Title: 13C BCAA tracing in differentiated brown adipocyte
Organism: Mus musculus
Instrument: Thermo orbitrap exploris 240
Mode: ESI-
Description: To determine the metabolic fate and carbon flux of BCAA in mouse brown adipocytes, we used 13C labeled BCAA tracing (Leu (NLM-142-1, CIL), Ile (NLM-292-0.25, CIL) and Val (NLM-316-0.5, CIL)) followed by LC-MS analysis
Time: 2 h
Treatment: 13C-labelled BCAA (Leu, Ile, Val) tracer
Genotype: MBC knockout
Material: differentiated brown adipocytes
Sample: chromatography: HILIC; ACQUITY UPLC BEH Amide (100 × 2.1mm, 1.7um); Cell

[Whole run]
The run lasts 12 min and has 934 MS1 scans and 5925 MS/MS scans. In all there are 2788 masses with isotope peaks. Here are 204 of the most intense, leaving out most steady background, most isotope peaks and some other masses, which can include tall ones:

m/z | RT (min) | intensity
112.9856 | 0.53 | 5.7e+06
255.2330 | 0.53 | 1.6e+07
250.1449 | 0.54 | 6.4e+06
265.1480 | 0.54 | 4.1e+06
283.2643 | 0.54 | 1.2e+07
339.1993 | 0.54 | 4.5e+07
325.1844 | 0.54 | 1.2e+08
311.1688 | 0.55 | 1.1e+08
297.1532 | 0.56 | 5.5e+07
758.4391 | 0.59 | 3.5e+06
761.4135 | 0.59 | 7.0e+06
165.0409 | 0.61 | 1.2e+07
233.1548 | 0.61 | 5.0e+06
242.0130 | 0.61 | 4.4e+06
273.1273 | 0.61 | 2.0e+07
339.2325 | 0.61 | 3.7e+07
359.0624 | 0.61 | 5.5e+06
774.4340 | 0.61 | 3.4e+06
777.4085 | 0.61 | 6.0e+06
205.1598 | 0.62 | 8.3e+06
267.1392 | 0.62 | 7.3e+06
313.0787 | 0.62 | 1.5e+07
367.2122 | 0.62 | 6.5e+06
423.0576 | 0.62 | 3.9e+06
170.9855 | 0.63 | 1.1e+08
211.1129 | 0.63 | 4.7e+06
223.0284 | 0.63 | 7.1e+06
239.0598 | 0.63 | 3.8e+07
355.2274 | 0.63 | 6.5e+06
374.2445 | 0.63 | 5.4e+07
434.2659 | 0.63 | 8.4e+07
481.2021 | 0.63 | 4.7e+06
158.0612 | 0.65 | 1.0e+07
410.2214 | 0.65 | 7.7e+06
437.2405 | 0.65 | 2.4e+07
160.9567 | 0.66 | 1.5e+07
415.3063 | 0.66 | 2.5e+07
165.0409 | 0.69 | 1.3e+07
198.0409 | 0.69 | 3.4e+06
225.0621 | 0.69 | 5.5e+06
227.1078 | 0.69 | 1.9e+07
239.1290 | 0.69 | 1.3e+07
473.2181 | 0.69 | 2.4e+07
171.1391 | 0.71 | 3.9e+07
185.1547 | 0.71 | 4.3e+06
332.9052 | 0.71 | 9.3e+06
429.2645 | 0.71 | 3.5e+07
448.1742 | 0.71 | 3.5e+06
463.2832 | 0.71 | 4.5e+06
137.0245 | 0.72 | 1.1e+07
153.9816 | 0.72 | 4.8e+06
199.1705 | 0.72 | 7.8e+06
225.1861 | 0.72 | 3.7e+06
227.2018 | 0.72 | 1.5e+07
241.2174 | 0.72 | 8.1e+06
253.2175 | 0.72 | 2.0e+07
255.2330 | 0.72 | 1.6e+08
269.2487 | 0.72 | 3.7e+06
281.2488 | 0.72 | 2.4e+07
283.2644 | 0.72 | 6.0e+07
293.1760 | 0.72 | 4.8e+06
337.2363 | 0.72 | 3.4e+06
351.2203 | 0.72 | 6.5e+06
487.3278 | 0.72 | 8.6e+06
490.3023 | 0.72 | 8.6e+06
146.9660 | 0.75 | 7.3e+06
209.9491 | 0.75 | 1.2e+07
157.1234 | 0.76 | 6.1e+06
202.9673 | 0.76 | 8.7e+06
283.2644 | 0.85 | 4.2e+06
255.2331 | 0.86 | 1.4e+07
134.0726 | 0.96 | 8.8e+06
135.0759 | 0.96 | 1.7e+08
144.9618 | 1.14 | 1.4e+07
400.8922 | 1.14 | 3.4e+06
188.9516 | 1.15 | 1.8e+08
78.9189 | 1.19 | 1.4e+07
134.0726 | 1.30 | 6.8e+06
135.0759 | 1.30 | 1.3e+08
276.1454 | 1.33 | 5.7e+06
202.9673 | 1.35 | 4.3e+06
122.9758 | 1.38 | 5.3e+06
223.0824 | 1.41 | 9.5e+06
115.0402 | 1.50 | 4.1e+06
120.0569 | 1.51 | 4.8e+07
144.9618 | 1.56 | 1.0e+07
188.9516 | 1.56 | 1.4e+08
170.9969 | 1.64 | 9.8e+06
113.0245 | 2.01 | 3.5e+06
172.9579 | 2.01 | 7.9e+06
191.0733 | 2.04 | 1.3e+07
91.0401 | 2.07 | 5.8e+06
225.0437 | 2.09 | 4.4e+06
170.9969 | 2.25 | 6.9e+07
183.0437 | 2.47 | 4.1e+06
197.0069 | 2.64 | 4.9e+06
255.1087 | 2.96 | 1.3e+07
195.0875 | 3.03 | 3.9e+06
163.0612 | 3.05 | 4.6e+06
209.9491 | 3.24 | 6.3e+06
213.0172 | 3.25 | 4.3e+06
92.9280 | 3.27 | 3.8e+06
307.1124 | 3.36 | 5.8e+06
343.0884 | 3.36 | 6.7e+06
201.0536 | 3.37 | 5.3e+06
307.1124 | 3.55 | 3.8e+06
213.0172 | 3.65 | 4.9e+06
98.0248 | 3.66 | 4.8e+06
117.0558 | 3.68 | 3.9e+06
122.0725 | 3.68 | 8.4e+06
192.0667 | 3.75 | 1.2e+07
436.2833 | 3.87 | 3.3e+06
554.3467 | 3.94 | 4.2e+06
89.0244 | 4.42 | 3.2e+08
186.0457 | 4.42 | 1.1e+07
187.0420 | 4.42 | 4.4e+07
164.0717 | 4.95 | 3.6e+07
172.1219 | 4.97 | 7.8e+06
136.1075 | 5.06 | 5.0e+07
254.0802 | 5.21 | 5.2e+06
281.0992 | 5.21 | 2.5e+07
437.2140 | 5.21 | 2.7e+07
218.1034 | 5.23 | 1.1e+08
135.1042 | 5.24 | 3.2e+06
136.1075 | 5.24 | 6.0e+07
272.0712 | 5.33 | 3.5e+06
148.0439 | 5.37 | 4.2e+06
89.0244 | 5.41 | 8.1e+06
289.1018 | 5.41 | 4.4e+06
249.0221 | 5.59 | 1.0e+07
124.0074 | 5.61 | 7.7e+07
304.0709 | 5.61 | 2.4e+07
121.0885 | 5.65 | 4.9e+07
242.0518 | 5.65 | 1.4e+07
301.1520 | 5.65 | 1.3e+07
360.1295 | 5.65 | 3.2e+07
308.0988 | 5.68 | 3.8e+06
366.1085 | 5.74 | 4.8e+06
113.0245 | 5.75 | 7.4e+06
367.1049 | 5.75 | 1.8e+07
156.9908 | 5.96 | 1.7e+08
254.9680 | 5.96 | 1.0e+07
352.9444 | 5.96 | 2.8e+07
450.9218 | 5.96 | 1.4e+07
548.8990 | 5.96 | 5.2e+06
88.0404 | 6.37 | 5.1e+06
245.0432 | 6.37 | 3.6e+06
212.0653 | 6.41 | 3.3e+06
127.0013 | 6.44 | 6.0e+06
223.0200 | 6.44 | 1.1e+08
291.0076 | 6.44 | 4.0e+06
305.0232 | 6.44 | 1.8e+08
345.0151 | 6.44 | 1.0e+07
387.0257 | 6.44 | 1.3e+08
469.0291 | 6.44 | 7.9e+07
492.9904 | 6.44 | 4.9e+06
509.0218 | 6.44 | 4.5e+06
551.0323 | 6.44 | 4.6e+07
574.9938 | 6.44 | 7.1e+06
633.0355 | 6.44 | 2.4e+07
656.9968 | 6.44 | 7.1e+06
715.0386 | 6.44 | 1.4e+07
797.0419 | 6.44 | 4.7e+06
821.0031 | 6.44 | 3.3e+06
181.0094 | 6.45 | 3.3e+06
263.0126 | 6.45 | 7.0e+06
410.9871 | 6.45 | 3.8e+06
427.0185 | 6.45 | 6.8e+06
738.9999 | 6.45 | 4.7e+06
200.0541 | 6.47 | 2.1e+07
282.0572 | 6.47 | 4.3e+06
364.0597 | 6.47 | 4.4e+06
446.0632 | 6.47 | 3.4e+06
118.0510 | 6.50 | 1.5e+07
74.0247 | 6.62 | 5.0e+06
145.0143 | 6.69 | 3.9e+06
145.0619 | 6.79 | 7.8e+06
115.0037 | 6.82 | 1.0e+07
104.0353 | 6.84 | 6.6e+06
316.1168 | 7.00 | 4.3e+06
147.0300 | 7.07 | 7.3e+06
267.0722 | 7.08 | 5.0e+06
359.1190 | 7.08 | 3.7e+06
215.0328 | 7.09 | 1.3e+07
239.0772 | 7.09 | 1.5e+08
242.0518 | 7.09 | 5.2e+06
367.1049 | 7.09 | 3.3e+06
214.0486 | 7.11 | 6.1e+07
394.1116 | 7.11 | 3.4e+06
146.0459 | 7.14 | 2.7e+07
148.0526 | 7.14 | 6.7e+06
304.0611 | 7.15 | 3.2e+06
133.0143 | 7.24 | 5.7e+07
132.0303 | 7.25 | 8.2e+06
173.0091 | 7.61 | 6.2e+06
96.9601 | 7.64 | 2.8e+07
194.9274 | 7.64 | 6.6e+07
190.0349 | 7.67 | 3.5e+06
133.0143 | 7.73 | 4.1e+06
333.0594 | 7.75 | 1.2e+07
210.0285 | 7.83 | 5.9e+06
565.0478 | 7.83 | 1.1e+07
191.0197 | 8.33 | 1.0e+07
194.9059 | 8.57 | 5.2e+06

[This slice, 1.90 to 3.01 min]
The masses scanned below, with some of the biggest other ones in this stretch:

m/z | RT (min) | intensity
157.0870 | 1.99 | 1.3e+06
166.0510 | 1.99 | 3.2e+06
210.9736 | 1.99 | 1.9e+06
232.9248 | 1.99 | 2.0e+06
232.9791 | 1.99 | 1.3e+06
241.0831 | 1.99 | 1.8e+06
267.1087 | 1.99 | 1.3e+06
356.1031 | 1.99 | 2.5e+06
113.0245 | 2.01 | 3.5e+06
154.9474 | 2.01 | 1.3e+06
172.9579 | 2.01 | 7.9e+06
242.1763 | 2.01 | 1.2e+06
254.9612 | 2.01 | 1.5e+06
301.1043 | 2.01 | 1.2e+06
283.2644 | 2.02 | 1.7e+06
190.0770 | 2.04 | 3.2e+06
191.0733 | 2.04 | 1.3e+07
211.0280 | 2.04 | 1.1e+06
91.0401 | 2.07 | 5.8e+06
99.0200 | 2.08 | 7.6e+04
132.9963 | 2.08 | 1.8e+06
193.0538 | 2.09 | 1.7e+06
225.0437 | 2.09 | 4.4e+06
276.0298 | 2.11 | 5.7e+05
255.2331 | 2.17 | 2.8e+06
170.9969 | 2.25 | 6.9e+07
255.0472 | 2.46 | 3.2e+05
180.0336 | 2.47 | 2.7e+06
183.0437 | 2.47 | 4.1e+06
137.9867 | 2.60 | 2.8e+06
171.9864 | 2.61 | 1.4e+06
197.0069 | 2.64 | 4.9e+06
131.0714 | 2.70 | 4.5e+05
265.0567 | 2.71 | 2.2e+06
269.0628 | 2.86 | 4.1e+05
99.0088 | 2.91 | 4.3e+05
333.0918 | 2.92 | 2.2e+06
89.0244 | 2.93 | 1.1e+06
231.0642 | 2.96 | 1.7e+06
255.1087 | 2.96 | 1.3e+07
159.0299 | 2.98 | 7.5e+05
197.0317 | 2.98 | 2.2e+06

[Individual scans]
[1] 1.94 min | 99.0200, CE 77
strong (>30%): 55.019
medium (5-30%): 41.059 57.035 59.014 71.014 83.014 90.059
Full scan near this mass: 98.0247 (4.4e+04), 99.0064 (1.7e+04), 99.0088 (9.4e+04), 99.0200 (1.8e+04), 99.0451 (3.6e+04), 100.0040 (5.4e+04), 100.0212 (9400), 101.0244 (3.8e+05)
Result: By mass alone: 71.014 C3H3O2-, 55.019 C3H3O-. Formula: undetermined. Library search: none. The spectrum may be mixed.

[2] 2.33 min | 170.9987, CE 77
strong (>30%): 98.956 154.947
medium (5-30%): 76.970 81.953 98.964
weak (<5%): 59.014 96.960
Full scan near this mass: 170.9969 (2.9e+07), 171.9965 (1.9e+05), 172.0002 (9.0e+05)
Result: Likely inorganic or metal-containing ion.

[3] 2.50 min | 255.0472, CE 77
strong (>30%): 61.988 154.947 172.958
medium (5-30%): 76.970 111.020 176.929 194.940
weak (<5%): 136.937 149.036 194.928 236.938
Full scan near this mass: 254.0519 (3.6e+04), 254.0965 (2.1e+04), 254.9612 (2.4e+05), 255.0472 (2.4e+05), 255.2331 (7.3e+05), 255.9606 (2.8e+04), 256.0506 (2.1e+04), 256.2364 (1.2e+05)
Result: Likely inorganic or metal-containing ion. The spectrum may be mixed.

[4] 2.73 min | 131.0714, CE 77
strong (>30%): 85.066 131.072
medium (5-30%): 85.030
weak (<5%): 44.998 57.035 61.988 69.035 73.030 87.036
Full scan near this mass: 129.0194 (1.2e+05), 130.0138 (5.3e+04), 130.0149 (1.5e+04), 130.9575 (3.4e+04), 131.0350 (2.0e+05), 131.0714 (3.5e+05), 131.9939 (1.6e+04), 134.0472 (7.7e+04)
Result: Ion formula C6H11O3-; adduct and structure open.
Peak assignments: 131.072 precursor | 85.066 C5H9O- (CH2O2 lost) | 85.030 C4H5O2- (C2H6O lost) | 69.035 C4H5O- (C2H6O2 lost) | 57.035 C3H5O- (C3H6O2 lost)

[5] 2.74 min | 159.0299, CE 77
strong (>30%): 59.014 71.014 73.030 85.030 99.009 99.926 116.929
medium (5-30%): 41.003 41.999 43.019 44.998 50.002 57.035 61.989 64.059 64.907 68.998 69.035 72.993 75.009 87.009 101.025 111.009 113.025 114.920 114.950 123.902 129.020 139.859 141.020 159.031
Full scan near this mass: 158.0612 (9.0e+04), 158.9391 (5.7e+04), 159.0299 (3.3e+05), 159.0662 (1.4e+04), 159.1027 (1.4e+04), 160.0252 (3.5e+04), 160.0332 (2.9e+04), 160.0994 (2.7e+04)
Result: Ion formula C6H7O5-; adduct and structure open.
Peak assignments: 159.031 precursor | 141.020 C6H5O4- (H2O lost) | 129.020 C5H5O4- (CH2O lost) | 113.025 C5H5O3- (CH2O2 lost) | 111.009 C5H3O3- (CH4O2 lost) | 101.025 C4H5O3- (C2H2O2 lost) | 99.009 C4H3O3- (C2H4O2 lost) | 87.009 C3H3O3- (C3H4O2 lost) | 85.030 C4H5O2- (C2H2O3 lost) | 75.009 C2H3O3- (C4H4O2 lost) | 73.030 C3H5O2- (C3H2O3 lost) | 72.993 C2HO3- (C4H6O2 lost) | 71.014 C3H3O2- (C3H4O3 lost) | 69.035 C4H5O- (C2H2O4 lost) | 68.998 C3HO2- (C3H6O3 lost) | 59.014 C2H3O2- | 57.035 C3H5O- | 44.998 CHO2- | 43.019 C2H3O- | 41.003 C2HO-

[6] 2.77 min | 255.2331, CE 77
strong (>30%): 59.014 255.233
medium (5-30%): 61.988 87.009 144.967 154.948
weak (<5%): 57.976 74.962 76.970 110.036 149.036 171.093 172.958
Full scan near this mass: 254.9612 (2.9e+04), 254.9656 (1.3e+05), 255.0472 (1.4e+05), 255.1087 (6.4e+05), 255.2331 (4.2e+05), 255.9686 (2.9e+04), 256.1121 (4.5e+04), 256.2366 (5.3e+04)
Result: Ion formula C16H31O2-; adduct and structure open.
Peak assignments: 255.233 precursor | 59.014 C2H3O2-

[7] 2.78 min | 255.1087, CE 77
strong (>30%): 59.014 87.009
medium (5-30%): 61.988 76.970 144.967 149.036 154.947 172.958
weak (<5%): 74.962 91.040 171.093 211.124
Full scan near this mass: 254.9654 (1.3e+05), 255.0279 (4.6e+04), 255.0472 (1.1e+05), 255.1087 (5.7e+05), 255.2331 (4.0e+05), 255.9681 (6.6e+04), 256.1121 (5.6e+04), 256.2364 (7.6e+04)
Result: Ion formula C9H19O8-; adduct and structure open. Another ion of the same compound would help confirm this.
Peak assignments: 87.009 C3H3O3- | 59.014 C2H3O2-

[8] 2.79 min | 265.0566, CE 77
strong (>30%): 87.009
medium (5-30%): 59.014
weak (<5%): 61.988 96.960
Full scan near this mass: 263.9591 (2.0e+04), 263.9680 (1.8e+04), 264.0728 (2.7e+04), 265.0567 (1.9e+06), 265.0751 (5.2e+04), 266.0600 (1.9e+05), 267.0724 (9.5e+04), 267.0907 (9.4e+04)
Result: Ion formula probably C9H13O9-.
Candidates for C9H14O9 [M-H]-, with the chance of each: CC(=O)C(=O)OC1(O)OC(CO)C(O)C(O)C1O 0.27 | not listed 0.73
Peak assignments: 87.009 C3H3O3- | 59.014 C2H3O2-

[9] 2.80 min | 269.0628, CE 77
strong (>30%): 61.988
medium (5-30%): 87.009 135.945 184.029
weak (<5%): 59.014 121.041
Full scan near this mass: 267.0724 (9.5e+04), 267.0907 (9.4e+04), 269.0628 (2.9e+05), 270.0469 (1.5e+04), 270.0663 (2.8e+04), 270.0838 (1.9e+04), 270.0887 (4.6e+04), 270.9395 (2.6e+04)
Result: The ion is best explained as C7H13N2O9-.
Peak assignments: 87.009 C3H3O3-

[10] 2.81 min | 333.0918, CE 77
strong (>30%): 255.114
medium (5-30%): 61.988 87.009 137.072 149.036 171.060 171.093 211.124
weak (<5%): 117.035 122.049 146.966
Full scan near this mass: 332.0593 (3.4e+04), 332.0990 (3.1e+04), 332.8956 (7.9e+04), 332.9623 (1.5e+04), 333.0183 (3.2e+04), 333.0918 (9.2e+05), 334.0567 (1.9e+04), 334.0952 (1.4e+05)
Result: Ion formula C16H17N2O4S-; adduct and structure open.
Peak assignments: 255.114 C15H15N2O2- (CH2O2S lost) | 211.124 C14H15N2- | 171.093 C11H11N2- | 171.060 C7H11N2OS- | 149.036 C7H5N2O2- | 137.072 C7H9N2O- | 87.009 C3H3O3-

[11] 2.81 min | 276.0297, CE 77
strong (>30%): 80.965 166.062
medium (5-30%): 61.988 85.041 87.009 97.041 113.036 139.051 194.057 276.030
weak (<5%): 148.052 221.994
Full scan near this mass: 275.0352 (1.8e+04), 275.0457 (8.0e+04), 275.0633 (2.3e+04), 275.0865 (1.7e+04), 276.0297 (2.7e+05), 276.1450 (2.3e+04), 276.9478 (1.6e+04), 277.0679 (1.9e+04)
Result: Ion formula C8H10N3O6S-; adduct and structure open.
Peak assignments: 276.030 precursor | 194.057 C8H8N3O3- (H2O3S lost) | 166.062 C7H8N3O2- | 139.051 C6H7N2O2- | 113.036 C4H5N2O2- | 97.041 C4H5N2O- | 87.009 C3H3O3- | 85.041 C3H5N2O- | 80.965 HO3S-

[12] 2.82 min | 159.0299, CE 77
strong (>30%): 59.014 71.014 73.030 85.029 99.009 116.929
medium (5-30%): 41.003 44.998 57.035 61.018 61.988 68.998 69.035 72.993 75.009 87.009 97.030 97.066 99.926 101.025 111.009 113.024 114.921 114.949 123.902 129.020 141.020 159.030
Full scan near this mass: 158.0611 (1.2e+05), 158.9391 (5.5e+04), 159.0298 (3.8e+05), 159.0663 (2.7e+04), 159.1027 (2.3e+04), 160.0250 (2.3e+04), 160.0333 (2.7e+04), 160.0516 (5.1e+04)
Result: Ion formula C6H7O5-; adduct and structure open.
Peak assignments: 159.030 precursor | 141.020 C6H5O4- (H2O lost) | 129.020 C5H5O4- (CH2O lost) | 113.024 C5H5O3- (CH2O2 lost) | 111.009 C5H3O3- (CH4O2 lost) | 101.025 C4H5O3- (C2H2O2 lost) | 99.009 C4H3O3- (C2H4O2 lost) | 97.030 C5H5O2- (CH2O3 lost) | 87.009 C3H3O3- (C3H4O2 lost) | 85.029 C4H5O2- (C2H2O3 lost) | 75.009 C2H3O3- (C4H4O2 lost) | 73.030 C3H5O2- (C3H2O3 lost) | 72.993 C2HO3- (C4H6O2 lost) | 71.014 C3H3O2- (C3H4O3 lost) | 69.035 C4H5O- (C2H2O4 lost) | 68.998 C3HO2- (C3H6O3 lost) | 59.014 C2H3O2- | 57.035 C3H5O- | 44.998 CHO2- | 41.003 C2HO-

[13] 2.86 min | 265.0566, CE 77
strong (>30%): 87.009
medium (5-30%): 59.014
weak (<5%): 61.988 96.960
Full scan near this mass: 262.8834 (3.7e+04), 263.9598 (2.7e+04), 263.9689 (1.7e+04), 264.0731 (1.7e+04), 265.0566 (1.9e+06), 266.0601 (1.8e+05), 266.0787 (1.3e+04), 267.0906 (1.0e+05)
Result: Ion formula probably C9H13O9-.
Candidates for C9H14O9 [M-H]-, with the chance of each: CC(=O)C(=O)OC1(O)OC(CO)C(O)C(O)C1O 0.27 | not listed 0.73
Peak assignments: 87.009 C3H3O3- | 59.014 C2H3O2-

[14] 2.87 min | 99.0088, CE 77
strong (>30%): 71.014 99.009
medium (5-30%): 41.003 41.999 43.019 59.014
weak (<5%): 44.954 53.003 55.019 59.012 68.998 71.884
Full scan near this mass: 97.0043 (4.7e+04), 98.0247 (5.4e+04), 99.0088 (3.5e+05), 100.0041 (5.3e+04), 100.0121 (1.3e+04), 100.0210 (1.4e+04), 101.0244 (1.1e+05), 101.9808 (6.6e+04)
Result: Appears at about the same time as scan 5, whose fragments include this mass, so it may be a piece formed before the scan. From this scan alone: Ion formula C4H3O3-; adduct and structure open.
Peak assignments: 99.009 precursor | 71.014 C3H3O2- (CO lost) | 68.998 C3HO2- (CH2O lost) | 55.019 C3H3O- (CO2 lost) | 53.003 C3HO- (CH2O2 lost) | 43.019 C2H3O- (C2O2 lost) | 41.003 C2HO- (C2H2O2 lost)

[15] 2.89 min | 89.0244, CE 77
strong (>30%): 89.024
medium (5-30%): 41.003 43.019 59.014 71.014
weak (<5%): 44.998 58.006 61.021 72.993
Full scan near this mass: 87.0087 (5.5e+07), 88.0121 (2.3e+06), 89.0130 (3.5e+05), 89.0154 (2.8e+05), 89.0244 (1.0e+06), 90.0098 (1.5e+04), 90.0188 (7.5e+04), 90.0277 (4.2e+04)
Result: Ion formula C3H5O3-; adduct and structure open.
Peak assignments: 89.024 precursor | 72.993 C2HO3- (CH4 lost) | 71.014 C3H3O2- (H2O lost) | 59.014 C2H3O2- (CH2O lost) | 44.998 CHO2- (C2H4O lost) | 43.019 C2H3O- (CH2O2 lost) | 41.003 C2HO- (CH4O2 lost)

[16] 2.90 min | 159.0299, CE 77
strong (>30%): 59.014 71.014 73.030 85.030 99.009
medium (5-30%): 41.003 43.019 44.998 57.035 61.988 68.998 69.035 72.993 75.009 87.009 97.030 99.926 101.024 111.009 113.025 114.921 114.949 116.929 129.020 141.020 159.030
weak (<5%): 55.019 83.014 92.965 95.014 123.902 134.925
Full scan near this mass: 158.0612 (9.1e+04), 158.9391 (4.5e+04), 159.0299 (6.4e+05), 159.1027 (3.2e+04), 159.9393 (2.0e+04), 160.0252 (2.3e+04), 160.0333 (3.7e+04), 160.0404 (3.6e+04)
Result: Ion formula C6H7O5-; adduct and structure open.
Peak assignments: 159.030 precursor | 141.020 C6H5O4- (H2O lost) | 129.020 C5H5O4- (CH2O lost) | 113.025 C5H5O3- (CH2O2 lost) | 111.009 C5H3O3- (CH4O2 lost) | 101.024 C4H5O3- (C2H2O2 lost) | 99.009 C4H3O3- (C2H4O2 lost) | 97.030 C5H5O2- (CH2O3 lost) | 87.009 C3H3O3- (C3H4O2 lost) | 85.030 C4H5O2- (C2H2O3 lost) | 83.014 C4H3O2- (C2H4O3 lost) | 75.009 C2H3O3- (C4H4O2 lost) | 73.030 C3H5O2- (C3H2O3 lost) | 72.993 C2HO3- (C4H6O2 lost) | 71.014 C3H3O2- (C3H4O3 lost) | 69.035 C4H5O- (C2H2O4 lost) | 68.998 C3HO2- (C3H6O3 lost) | 59.014 C2H3O2- | 57.035 C3H5O- | 55.019 C3H3O- | 44.998 CHO2- | 43.019 C2H3O- | 41.003 C2HO-

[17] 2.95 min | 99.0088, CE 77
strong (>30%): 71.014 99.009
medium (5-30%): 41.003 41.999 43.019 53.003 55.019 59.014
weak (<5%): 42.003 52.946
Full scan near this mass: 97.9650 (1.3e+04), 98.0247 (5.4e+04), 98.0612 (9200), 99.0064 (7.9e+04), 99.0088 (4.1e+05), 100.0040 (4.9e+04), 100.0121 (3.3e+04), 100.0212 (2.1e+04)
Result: This mass peaks at the same time as that of scan 5, whose fragments include this mass, so it may be a piece formed before the scan. Going by this scan only: Ion formula C4H3O3-; adduct and structure open.
Peak assignments: 99.009 precursor | 71.014 C3H3O2- (CO lost) | 55.019 C3H3O- (CO2 lost) | 53.003 C3HO- (CH2O2 lost) | 43.019 C2H3O- (C2O2 lost) | 41.003 C2HO- (C2H2O2 lost)

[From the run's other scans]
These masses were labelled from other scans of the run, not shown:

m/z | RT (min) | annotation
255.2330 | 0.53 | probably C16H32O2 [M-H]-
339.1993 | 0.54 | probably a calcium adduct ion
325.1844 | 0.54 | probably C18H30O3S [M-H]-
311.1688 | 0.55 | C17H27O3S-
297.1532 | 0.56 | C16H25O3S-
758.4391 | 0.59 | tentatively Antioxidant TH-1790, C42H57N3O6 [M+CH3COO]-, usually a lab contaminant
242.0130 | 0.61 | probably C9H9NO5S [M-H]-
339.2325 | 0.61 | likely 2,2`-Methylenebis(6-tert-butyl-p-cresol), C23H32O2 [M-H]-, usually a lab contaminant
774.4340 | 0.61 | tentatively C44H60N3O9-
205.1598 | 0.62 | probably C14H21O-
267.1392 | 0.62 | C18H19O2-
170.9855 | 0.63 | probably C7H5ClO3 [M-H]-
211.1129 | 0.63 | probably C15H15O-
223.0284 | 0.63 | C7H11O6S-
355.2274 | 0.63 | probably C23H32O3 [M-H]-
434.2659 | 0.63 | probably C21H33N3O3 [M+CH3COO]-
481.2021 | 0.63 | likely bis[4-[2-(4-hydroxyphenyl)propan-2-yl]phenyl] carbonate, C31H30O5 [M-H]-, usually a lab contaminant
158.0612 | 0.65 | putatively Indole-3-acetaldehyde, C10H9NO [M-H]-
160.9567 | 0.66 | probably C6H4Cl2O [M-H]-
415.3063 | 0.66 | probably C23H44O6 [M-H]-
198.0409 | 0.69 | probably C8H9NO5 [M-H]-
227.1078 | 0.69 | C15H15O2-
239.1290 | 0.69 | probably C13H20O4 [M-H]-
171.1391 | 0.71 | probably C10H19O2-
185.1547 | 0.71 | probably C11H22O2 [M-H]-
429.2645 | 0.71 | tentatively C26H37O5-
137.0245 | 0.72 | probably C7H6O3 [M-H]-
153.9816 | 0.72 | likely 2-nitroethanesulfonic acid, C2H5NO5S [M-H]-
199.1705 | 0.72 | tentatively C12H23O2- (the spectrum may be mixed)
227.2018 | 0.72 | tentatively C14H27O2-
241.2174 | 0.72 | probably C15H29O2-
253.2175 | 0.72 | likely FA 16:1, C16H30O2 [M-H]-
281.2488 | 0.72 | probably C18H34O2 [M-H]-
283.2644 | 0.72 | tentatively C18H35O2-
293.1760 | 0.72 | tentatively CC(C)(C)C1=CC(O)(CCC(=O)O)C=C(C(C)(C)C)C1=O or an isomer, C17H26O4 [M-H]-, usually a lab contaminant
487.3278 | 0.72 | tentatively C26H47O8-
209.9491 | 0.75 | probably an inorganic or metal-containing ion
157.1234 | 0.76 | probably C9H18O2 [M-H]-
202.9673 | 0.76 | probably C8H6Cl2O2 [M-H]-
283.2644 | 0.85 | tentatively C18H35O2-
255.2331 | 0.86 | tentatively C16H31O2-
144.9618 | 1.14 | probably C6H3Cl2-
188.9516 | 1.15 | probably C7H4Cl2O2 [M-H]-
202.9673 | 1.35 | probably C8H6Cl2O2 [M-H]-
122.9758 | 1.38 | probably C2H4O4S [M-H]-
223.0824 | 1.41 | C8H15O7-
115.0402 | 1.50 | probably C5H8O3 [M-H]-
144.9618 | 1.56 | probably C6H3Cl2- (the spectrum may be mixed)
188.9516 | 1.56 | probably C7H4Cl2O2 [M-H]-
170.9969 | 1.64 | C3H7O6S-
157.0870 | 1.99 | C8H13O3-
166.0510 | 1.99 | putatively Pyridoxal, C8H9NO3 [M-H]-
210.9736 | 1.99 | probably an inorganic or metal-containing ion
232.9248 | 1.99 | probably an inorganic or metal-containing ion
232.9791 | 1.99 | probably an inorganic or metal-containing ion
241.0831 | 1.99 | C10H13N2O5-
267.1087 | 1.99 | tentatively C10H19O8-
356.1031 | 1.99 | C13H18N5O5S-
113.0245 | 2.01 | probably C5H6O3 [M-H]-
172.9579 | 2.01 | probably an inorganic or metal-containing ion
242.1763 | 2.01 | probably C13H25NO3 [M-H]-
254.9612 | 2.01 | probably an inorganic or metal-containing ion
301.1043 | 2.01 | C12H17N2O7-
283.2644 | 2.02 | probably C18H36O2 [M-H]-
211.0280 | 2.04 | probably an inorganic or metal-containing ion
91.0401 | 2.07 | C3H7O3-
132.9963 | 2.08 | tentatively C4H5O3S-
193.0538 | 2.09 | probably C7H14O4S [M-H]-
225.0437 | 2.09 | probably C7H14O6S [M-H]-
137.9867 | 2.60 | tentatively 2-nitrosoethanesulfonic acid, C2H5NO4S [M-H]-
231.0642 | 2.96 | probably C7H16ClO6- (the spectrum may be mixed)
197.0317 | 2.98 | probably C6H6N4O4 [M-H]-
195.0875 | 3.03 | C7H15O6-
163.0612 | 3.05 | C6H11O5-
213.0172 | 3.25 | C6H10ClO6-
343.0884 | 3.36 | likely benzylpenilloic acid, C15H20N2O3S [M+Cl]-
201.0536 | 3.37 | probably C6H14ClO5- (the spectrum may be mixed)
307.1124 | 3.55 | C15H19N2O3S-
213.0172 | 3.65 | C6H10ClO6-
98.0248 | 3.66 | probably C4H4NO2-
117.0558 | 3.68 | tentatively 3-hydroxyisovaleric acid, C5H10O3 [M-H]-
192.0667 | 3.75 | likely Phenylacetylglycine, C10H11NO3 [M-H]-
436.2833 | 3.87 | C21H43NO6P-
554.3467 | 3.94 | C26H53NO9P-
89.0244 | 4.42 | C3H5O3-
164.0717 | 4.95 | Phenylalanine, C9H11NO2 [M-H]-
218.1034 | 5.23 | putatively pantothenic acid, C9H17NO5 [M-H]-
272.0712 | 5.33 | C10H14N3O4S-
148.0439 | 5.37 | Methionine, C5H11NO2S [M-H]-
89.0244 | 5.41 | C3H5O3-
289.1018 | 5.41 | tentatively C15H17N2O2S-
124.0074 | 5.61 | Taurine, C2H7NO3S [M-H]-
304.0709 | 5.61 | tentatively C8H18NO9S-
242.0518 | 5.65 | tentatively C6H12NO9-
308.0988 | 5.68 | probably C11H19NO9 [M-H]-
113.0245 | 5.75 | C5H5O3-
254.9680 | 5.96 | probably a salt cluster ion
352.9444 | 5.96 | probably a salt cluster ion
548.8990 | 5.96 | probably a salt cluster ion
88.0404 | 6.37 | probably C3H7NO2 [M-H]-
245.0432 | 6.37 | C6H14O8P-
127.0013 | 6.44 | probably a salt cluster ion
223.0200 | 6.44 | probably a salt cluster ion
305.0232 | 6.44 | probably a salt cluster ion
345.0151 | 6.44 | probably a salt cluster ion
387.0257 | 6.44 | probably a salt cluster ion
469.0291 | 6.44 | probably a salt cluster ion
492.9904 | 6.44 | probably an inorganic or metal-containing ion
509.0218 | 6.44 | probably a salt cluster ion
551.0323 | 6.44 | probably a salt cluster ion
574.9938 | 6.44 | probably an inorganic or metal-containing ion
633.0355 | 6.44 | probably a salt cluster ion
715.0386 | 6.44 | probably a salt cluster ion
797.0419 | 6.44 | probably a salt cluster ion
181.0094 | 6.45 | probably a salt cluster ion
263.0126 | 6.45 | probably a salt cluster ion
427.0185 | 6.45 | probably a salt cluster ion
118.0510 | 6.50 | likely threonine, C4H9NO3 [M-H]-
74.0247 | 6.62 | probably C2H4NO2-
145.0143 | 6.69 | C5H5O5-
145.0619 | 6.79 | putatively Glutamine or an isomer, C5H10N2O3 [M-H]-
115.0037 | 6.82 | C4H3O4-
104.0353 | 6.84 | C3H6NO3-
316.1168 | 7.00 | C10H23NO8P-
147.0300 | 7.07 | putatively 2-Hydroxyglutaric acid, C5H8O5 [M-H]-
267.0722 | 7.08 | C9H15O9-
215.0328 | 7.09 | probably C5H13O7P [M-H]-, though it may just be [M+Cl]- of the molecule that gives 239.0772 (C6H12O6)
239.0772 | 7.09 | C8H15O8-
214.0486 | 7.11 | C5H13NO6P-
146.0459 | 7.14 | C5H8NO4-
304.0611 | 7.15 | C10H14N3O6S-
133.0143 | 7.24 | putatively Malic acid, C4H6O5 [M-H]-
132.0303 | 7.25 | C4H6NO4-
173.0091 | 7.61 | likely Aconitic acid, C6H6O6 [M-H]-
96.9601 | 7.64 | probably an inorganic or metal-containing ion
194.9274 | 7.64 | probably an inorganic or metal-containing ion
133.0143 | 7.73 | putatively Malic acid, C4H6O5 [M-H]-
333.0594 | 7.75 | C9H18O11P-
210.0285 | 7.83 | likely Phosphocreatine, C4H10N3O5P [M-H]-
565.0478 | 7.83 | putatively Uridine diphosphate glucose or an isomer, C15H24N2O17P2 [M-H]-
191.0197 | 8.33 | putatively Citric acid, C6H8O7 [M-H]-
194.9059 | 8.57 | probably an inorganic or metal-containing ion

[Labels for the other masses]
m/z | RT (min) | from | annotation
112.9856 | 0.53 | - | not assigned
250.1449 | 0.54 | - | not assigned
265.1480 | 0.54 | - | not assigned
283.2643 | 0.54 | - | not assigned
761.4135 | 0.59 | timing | probably [M+NO3]- of the molecule that gives 758.4391 (tentatively Antioxidant TH-1790), usually a lab contaminant
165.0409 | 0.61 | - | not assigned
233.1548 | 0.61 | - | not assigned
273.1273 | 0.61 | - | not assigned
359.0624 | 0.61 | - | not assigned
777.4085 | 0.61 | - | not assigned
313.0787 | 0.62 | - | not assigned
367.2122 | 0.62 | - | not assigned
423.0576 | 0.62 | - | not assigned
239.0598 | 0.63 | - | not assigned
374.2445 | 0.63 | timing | probably [M-H]- of the molecule that gives 434.2659 (C21H33N3O3)
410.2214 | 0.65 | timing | probably [M+Cl]- of the molecule that gives 434.2659 (C21H33N3O3)
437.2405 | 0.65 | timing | probably [M+NO3]- of the molecule that gives 434.2659 (C21H33N3O3)
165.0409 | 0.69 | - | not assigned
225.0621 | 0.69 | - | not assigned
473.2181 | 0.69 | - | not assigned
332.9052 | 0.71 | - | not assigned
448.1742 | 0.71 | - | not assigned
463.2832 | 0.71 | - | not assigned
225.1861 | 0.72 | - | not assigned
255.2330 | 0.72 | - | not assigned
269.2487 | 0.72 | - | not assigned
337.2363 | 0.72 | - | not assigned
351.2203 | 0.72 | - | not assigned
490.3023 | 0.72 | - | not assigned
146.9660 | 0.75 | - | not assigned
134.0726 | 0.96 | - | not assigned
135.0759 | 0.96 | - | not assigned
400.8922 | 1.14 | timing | probably [2M+Na-2H]- of the molecule that gives 188.9516 (C7H4Cl2O2)
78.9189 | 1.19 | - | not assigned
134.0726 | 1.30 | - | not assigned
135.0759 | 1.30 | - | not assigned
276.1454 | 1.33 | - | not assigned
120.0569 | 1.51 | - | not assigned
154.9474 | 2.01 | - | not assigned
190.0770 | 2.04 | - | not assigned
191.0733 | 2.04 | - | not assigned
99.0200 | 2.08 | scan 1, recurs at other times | not assigned (perhaps background, or a peak's tail)
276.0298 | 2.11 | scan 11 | C8H10N3O6S-
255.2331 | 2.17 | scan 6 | C16H31O2-
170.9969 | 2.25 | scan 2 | probably an inorganic or metal-containing ion
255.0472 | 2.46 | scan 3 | probably an inorganic or metal-containing ion
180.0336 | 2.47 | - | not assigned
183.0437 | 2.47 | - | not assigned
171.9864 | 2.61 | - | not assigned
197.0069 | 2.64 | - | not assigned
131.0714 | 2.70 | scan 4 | C6H11O3-
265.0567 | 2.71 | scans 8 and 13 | tentatively C9H13O9-
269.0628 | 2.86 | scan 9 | C7H13N2O9-
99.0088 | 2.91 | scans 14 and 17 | C4H3O3-
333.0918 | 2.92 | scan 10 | C16H17N2O4S-
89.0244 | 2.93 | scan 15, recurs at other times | C3H5O3- (perhaps background, or a peak's tail)
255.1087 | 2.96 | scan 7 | probably C9H19O8-
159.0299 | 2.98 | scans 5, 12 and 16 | C6H7O5-
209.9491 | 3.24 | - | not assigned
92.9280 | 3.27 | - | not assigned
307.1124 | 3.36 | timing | probably [M-H]- of the molecule that gives 343.0884 (likely benzylpenilloic acid)
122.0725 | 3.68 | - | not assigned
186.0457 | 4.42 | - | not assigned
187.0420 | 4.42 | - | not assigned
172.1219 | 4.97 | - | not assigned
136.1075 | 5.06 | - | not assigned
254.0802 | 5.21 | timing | probably [M+Cl]- of the molecule that gives 218.1034 (putatively pantothenic acid)
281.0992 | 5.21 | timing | probably [M+NO3]- of the molecule that gives 218.1034 (putatively pantothenic acid)
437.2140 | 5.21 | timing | probably [2M-H]- of the molecule that gives 218.1034 (putatively pantothenic acid)
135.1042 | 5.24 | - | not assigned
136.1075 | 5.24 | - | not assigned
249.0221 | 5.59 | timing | probably [2M-H]- of the molecule that gives 124.0074 (Taurine)
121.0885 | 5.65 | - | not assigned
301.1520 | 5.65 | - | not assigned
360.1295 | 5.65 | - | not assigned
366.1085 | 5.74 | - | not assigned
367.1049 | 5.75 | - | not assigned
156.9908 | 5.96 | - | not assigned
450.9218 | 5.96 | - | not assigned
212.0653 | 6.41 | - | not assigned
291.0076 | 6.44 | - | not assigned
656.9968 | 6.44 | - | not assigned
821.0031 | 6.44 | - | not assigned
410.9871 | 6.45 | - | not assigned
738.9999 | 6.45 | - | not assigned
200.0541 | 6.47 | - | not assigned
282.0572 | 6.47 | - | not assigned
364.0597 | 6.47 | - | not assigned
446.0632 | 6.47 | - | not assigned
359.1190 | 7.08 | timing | probably [2M-H]- of the molecule that gives 239.0772 (C6H12O6)
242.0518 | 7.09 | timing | probably [M+NO3]- of the molecule that gives 239.0772 (C6H12O6)
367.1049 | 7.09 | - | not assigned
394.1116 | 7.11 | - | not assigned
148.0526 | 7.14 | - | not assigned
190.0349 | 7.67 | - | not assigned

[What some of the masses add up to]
- At 0.59 min, 2 masses probably come from one molecule, tentatively Antioxidant TH-1790 (C42H57N3O6), usually a lab contaminant: 758.4391 [M+CH3COO]- and 761.4135 [M+NO3]-.
- At 0.63 min, 4 masses probably come from one molecule, C21H33N3O3: 434.2659 [M+CH3COO]-, 374.2445 [M-H]-, 410.2214 [M+Cl]- and 437.2405 [M+NO3]-.
- At 1.15 min, 2 masses probably come from one molecule, C7H4Cl2O2: 188.9516 [M-H]- and 400.8922 [2M+Na-2H]-.
- At 3.36 min, 2 masses probably come from one molecule, likely benzylpenilloic acid (C15H20N2O3S): 343.0884 [M+Cl]- and 307.1124 [M-H]-.
- At 5.23 min, 4 masses probably come from one molecule, putatively pantothenic acid (C9H17NO5): 218.1034 [M-H]-, 254.0802 [M+Cl]-, 281.0992 [M+NO3]- and 437.2140 [2M-H]-.
- At 5.61 min, 2 masses probably come from one molecule, Taurine (C2H7NO3S): 124.0074 [M-H]- and 249.0221 [2M-H]-.
- At 7.09 min, 3 masses probably come from one molecule, C6H12O6: 239.0772 [M+CH3COO]-, 242.0518 [M+NO3]- and 359.1190 [2M-H]-.